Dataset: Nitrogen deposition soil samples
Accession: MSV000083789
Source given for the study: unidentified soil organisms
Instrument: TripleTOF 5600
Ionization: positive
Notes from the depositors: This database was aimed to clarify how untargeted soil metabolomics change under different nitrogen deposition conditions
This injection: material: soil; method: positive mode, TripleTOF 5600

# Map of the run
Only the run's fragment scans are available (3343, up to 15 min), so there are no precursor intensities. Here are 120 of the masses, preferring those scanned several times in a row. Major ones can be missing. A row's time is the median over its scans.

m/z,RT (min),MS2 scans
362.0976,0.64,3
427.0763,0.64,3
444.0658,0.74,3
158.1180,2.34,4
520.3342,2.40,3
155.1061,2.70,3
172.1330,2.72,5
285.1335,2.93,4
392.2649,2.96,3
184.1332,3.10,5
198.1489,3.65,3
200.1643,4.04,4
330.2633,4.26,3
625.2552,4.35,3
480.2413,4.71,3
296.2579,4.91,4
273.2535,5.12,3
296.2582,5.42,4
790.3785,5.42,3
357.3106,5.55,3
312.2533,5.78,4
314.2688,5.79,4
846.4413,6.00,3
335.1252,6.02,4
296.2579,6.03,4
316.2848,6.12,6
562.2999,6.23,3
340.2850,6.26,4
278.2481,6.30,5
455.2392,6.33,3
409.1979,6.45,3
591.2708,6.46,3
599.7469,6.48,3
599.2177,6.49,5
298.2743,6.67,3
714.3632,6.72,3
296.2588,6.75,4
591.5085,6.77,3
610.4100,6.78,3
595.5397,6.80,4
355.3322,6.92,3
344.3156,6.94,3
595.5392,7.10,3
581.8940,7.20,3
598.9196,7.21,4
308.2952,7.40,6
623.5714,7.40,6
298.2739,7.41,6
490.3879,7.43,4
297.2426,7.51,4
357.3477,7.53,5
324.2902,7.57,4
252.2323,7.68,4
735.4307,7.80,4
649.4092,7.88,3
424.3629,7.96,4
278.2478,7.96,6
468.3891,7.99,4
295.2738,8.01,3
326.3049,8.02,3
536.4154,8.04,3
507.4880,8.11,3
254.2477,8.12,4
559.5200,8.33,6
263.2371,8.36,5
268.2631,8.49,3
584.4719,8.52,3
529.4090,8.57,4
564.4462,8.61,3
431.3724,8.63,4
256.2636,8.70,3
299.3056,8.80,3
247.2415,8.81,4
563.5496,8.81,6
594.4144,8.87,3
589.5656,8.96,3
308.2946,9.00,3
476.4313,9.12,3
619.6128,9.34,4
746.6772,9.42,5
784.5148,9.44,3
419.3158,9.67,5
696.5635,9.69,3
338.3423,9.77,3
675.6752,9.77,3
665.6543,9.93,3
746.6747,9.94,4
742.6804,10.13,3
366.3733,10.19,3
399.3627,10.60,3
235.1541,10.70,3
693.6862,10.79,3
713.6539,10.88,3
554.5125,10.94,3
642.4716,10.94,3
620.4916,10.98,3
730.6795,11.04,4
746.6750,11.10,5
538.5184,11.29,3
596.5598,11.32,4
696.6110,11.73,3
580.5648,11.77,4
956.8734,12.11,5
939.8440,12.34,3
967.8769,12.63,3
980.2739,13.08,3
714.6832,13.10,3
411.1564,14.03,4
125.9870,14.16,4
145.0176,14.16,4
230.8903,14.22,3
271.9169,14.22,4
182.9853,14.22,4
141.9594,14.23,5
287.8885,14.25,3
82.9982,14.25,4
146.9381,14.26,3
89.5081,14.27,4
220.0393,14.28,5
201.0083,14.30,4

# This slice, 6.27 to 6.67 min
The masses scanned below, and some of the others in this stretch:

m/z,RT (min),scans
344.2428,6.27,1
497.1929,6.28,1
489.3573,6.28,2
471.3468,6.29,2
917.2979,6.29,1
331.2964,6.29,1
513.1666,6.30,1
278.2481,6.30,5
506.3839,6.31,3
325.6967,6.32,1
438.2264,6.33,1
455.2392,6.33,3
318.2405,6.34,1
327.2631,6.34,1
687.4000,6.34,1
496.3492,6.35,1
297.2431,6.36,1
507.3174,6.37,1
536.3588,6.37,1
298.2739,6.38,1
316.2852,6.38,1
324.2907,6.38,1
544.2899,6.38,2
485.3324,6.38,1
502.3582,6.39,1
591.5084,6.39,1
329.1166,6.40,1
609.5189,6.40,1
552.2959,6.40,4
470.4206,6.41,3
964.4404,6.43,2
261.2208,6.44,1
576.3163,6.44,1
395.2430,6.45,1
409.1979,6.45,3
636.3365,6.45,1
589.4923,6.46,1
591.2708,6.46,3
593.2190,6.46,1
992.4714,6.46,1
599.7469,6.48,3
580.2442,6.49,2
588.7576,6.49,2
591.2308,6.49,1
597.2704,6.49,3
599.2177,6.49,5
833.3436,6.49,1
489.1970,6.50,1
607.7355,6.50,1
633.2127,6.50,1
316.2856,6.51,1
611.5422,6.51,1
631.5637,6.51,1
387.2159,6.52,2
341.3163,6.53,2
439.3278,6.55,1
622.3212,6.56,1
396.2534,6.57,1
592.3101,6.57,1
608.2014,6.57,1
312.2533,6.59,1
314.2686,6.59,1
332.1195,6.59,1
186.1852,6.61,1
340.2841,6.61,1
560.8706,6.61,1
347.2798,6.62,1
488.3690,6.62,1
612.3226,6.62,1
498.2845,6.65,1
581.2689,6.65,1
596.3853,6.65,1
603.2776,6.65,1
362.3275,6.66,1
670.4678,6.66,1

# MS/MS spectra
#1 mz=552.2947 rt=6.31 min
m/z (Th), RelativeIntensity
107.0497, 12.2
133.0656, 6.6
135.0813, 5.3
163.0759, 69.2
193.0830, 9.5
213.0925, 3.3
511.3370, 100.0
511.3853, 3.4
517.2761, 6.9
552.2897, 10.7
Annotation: Best ion formula, uncertain: C32H42NO7+. This scan alone may not settle the call.

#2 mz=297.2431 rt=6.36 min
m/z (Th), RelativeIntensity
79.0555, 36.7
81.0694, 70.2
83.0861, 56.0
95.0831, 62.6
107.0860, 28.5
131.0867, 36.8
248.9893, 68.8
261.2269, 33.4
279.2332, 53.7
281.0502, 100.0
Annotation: Ion formula C18H33O3+; adduct and structure open. Much of the strong signal is not assigned to this ion.

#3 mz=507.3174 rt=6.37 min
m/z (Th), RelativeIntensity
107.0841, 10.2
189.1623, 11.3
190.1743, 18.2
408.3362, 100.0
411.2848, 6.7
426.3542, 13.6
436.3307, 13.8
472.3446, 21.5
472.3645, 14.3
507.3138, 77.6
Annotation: Best ion formula, uncertain: C24H44N4NaO6+. Another ion of the same compound would help confirm this. Much of the strong signal is not assigned to this ion.

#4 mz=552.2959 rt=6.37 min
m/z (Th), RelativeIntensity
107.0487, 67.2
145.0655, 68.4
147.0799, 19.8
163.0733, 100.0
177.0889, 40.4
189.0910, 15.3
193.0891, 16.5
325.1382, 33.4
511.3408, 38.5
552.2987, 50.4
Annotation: Best ion formula, uncertain: C32H42NO7+. This scan alone may not settle the call.

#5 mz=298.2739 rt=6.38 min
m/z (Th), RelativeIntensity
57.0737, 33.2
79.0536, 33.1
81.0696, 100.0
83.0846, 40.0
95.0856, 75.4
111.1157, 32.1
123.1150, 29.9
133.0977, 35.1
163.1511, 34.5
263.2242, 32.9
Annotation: Ion formula C18H36NO2+; adduct and structure open. This scan alone may not settle the call.

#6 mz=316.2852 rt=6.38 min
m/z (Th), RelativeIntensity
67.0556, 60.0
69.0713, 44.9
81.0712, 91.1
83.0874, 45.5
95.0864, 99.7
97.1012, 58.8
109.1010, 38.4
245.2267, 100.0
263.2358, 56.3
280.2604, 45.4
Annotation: Best ion formula, uncertain: C18H38NO3+. This scan alone may not settle the call. Estimated probability 0.85.
Annotated peaks:
  263.2358 C18H31O+
  245.2267 C18H29+
  109.1010 C8H13+
  97.1012 C7H13+
  95.0864 C7H11+
Structure candidates for C18H34O3 [M+NH4]+, most likely first:
  10-Oxooctadecanoic acid, CCCCCCCCC(=O)CCCCCCCCC(=O)O (0.05)
  8-oxo-octadecanoic acid, CCCCCCCCCCC(=O)CCCCCCC(=O)O (0.03)
  none of these (0.92)

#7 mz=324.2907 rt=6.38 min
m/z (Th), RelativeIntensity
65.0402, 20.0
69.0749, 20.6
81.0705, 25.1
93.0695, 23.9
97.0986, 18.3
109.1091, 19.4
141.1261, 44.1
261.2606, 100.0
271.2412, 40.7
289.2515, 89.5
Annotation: Best ion formula, uncertain: C20H38NO2+. This scan alone may not settle the call.

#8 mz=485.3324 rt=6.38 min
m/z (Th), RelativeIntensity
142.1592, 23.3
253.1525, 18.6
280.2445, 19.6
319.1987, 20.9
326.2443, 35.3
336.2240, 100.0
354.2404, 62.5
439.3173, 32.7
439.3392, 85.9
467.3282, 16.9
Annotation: Best ion formula, uncertain: C24H45N4O6+. This scan alone may not settle the call. Estimated probability 0.78.
Annotated peaks:
  326.2443 C17H32N3O3+
  319.1987 C13H27N4O5+
  142.1592 C9H20N+

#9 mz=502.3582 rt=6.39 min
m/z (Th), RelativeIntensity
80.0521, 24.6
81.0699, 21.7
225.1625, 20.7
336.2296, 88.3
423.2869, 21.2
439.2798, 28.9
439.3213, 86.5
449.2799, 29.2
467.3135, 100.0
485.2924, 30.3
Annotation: By mass alone: 81.0699 C6H9+. No confident formula. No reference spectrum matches.

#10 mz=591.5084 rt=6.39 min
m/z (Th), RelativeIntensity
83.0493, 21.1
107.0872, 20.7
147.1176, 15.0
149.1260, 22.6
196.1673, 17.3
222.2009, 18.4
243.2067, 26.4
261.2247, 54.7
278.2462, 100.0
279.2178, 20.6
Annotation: Best ion formula, uncertain: C36H67N2O4+. Estimated probability 0.79.
Annotated peaks:
  279.2178 C17H29NO2+•
  278.2462 C18H32NO+
  243.2067 C13H27N2O2+
  147.1176 C11H15+
  83.0493 C5H7O+

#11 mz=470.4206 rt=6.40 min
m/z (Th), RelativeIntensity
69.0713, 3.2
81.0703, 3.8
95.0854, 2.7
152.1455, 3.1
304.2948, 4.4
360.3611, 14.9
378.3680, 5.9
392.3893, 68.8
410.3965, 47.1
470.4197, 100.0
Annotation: Best ion formula, uncertain: C28H56NO4+. This scan alone may not settle the call. Estimated probability 0.87.
Annotated peaks:
  470.4197 precursor
  392.3893 C26H50NO+
  360.3611 C25H46N+
  81.0703 C6H9+

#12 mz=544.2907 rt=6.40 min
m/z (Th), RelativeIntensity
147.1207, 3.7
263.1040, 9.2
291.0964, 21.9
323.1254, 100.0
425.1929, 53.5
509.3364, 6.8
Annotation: Ranked ion formulas (unconfirmed): C23H47NO11P+ 0.08. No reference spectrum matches.

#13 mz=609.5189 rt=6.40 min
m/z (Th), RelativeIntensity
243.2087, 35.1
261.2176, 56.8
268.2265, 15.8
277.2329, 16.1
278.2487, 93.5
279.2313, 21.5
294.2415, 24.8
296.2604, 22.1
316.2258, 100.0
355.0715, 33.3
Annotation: Best ion formula, uncertain: C36H69N2O5+. Another ion of the same compound would help confirm this. Estimated probability 0.65.
Annotated peaks:
  316.2258 C20H30NO2+
  296.2604 C18H34NO2+
  294.2415 C18H32NO2+
  279.2313 C18H31O2+
  278.2487 C18H32NO+
  268.2265 C16H30NO2+
  261.2176 C13H29N2O3+

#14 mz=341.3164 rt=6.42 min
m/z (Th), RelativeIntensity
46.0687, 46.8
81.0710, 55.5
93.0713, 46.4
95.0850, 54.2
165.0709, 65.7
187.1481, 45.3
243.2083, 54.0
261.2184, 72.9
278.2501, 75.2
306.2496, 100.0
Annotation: By mass alone: 95.0850 C7H11+, 81.0710 C6H9+. No confident formula. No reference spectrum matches.

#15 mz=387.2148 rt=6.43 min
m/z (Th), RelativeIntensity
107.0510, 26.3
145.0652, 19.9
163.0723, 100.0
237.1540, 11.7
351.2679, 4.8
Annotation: Best ion formula, uncertain: C23H31O5+. Another ion of the same compound would help confirm this. Much of the strong signal is not assigned to this ion.

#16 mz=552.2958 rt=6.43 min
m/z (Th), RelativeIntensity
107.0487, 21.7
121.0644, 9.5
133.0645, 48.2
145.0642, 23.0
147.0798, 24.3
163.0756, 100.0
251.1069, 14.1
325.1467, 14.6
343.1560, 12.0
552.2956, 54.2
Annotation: Best ion formula, uncertain: C32H42NO7+. Estimated probability 0.80.
Annotated peaks:
  552.2956 precursor
  343.1560 C20H23O5+
  251.1069 C17H15O2+
  163.0756 C10H11O2+
  147.0798 C10H11O+
  145.0642 C10H9O+
  133.0645 C9H9O+
  121.0644 C8H9O+
  107.0487 C7H7O+

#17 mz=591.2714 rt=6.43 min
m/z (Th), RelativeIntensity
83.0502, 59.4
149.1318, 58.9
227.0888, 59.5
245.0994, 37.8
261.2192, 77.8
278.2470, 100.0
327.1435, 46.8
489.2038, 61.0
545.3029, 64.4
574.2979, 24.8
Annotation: By mass alone: 83.0502 C5H7O+. No confident formula. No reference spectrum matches.

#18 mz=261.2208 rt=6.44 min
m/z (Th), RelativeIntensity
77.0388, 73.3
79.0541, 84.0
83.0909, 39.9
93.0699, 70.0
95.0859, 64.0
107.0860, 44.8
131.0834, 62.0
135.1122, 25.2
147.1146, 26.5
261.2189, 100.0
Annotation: Ranked ion formulas (unconfirmed): C18H29O+ 0.66. Assuming C18H29O+: fragments: 107.0860 C8H11+, 95.0859 C7H11+, 93.0699 C7H9+, 79.0541 C6H7+, 77.0388 C6H5+. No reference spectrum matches.

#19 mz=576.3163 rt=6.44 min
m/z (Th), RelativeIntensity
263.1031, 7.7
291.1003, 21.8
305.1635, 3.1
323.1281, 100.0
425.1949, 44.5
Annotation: Best ion formula, uncertain: C31H46NO9+. Much of the strong signal is not assigned to this ion.

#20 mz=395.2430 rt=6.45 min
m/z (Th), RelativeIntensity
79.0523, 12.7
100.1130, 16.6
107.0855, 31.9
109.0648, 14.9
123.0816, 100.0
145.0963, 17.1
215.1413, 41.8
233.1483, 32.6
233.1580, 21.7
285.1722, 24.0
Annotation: By mass alone: 145.0963 C6H13N2O2+, 123.0816 C8H11O+, 107.0855 C8H11+, 100.1130 C6H14N+. No confident formula. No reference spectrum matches.

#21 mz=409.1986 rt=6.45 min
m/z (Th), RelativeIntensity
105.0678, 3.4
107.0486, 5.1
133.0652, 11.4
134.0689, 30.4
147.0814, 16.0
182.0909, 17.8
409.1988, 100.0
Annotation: Ion formula C23H30NaO5+; adduct and structure open. Another ion of the same compound would help confirm this. Estimated probability 0.96.
Annotated peaks:
  409.1988 precursor
  147.0814 C10H11O+
  133.0652 C9H9O+
  107.0486 C7H7O+

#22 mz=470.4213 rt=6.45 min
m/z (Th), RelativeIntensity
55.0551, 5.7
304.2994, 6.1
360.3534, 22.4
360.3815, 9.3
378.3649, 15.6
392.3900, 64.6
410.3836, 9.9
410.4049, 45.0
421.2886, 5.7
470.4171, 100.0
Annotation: Best ion formula, uncertain: C28H56NO4+.

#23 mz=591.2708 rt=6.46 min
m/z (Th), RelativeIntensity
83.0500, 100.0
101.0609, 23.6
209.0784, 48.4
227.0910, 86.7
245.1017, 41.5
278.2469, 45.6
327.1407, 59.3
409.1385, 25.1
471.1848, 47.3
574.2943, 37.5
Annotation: By mass alone: 101.0609 C5H9O2+, 83.0500 C5H7O+. No confident formula. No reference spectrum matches.

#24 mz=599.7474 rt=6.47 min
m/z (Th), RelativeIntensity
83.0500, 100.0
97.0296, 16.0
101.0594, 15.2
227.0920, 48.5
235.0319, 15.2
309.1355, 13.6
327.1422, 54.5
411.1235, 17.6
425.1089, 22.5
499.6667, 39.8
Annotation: By mass alone: 83.0500 C5H7O+. No confident formula. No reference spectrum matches.

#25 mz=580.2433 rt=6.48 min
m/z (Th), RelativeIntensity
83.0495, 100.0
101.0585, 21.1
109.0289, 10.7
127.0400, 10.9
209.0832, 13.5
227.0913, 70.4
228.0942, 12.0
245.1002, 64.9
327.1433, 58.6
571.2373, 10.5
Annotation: By mass alone: 127.0400 C6H7O3+, 109.0289 C6H5O2+. No confident formula. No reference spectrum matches.

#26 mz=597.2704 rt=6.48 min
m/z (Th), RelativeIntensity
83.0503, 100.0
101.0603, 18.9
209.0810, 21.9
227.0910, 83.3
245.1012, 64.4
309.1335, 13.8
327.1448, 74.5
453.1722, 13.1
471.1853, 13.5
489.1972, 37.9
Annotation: By mass alone: 101.0603 C5H9O2+, 83.0503 C5H7O+. No confident formula. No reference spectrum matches.

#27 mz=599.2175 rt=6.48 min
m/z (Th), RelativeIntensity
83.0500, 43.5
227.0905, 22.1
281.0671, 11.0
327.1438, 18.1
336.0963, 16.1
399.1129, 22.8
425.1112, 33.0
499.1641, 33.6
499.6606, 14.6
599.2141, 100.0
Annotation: By mass alone: 83.0500 C5H7O+. No confident formula. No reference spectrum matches.

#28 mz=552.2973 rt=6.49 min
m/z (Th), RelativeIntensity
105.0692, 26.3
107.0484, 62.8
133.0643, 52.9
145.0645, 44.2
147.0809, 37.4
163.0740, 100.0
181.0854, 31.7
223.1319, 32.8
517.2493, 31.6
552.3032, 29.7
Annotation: Best ion formula, uncertain: C32H42NO7+. Estimated probability 0.80.
Annotated peaks:
  223.1319 C13H19O3+
  181.0854 C10H13O3+
  147.0809 C10H11O+
  145.0645 C10H9O+
  133.0643 C9H9O+
  107.0484 C7H7O+
  105.0692 C8H9+

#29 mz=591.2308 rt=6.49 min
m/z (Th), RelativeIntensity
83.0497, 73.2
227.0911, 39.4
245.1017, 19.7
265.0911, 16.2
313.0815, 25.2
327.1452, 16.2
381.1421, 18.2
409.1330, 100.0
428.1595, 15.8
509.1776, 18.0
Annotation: By mass alone: 83.0497 C5H7O+. No confident formula. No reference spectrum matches.

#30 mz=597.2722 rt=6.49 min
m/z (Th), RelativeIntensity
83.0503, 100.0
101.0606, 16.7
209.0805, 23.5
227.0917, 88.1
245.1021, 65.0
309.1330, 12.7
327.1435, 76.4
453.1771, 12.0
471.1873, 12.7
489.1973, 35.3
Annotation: By mass alone: 101.0606 C5H9O2+, 83.0503 C5H7O+. No confident formula. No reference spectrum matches.

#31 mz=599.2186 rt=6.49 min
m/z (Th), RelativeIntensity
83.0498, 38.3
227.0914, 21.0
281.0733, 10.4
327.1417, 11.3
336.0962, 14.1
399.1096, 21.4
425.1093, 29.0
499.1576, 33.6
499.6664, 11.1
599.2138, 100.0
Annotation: By mass alone: 83.0498 C5H7O+. No confident formula. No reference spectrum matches.

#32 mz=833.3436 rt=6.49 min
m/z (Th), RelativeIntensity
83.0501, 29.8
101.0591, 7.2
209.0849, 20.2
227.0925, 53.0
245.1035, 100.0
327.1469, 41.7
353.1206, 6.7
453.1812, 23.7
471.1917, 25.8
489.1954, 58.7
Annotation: Best ion formula, uncertain: C38H57O20+. Estimated probability 0.79.
Annotated peaks:
  489.1954 C22H33O12+
  453.1812 C15H33O15+
  245.1035 C11H17O6+
  227.0925 C11H15O5+
  101.0591 C5H9O2+
  83.0501 C5H7O+

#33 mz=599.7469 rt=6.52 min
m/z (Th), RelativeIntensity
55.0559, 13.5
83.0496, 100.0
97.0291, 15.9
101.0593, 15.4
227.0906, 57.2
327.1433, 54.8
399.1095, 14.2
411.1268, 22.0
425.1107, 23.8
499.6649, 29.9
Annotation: By mass alone: 97.0291 C5H5O2+, 83.0496 C5H7O+. No confident formula. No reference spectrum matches.

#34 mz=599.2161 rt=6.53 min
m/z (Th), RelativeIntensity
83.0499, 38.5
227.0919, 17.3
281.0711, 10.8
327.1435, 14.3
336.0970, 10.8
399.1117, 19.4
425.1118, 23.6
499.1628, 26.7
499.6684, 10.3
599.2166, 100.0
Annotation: By mass alone: 83.0499 C5H7O+. No confident formula. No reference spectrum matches.

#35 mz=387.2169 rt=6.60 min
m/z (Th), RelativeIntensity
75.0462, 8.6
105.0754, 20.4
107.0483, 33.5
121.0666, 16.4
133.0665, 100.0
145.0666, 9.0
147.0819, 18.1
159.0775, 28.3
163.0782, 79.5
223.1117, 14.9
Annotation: Ion formula C23H31O5+; adduct and structure open. Another ion of the same compound would help confirm this. Much of the strong signal is not assigned to this ion.

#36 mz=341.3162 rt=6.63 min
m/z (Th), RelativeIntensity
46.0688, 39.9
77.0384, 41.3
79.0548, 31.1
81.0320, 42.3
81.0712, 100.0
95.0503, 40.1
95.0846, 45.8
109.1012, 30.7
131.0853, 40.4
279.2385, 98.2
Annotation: By mass alone: 131.0853 C10H11+, 109.1012 C8H13+, 95.0503 C6H7O+, 79.0548 C6H7+, 77.0384 C6H5+. No confident formula. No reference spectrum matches.

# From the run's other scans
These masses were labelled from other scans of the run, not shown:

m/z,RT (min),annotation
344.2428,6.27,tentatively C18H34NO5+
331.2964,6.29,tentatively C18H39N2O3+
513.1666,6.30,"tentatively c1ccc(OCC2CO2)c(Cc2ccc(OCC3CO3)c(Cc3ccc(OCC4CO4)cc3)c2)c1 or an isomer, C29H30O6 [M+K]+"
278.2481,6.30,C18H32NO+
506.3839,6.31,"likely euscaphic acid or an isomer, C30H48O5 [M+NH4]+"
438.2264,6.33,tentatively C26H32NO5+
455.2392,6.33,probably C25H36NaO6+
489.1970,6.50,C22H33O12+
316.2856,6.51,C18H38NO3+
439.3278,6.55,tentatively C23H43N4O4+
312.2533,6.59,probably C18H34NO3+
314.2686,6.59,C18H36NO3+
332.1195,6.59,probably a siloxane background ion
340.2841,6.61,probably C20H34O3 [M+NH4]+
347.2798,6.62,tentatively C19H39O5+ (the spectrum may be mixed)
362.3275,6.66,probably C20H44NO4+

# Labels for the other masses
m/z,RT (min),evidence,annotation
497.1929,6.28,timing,probably [M+Na]+ of the molecule that gives 513.1666 (C29H30O6)
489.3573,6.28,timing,probably [M+H]+ of the molecule that gives 506.3839 (likely euscaphic acid or an isomer)
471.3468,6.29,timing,probably [M+H-H2O]+ of the molecule that gives 506.3839 (likely euscaphic acid or an isomer)
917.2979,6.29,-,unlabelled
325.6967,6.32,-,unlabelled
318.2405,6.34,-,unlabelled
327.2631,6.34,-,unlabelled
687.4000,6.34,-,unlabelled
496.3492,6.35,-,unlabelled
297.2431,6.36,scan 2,probably C18H33O3+ (the spectrum may be mixed)
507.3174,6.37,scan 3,tentatively C24H44N4NaO6+ (the spectrum may be mixed)
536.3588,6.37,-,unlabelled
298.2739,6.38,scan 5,probably C18H36NO2+
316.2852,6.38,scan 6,tentatively C18H38NO3+
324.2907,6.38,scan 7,tentatively C20H38NO2+
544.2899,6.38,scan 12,unlabelled
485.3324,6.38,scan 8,tentatively C24H45N4O6+
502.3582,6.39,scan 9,unlabelled
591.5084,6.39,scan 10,tentatively C36H67N2O4+
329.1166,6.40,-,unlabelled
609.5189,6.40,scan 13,tentatively C36H69N2O5+
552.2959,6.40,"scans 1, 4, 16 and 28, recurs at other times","tentatively C32H42NO7+ (perhaps background, or a peak's tail)"
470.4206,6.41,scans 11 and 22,tentatively C28H56NO4+
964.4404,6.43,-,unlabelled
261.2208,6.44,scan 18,unlabelled
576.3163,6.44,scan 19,tentatively C31H46NO9+ (the spectrum may be mixed)
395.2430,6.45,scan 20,unlabelled
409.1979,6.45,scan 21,probably C23H30NaO5+
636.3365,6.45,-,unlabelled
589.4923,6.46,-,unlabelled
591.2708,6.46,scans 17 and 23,unlabelled
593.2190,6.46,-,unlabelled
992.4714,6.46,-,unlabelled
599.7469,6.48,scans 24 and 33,unlabelled
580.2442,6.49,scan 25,unlabelled
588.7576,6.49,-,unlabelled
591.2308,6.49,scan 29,unlabelled
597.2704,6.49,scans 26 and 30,unlabelled
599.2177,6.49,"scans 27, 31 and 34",unlabelled
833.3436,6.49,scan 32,tentatively C38H57O20+
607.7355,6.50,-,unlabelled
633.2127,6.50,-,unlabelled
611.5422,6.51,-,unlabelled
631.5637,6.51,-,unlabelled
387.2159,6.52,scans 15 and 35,tentatively C23H31O5+ (the spectrum may be mixed)
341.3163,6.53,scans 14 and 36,unlabelled
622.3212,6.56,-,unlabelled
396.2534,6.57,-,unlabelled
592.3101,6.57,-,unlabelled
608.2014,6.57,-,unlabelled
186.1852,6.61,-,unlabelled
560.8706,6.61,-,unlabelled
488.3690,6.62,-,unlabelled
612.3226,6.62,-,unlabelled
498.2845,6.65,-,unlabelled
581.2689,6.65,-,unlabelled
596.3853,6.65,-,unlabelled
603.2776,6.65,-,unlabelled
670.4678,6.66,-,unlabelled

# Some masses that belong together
- At 6.30 min, 2 masses probably come from one molecule, tentatively c1ccc(OCC2CO2)c(Cc2ccc(OCC3CO3)c(Cc3ccc(OCC4CO4)cc3)c2)c1 or an isomer (C29H30O6): 513.1666 [M+K]+ and 497.1929 [M+Na]+.
- At 6.31 min, 3 masses probably come from one molecule, likely euscaphic acid or an isomer (C30H48O5): 506.3839 [M+NH4]+, 489.3573 [M+H]+ and 471.3468 [M+H-H2O]+.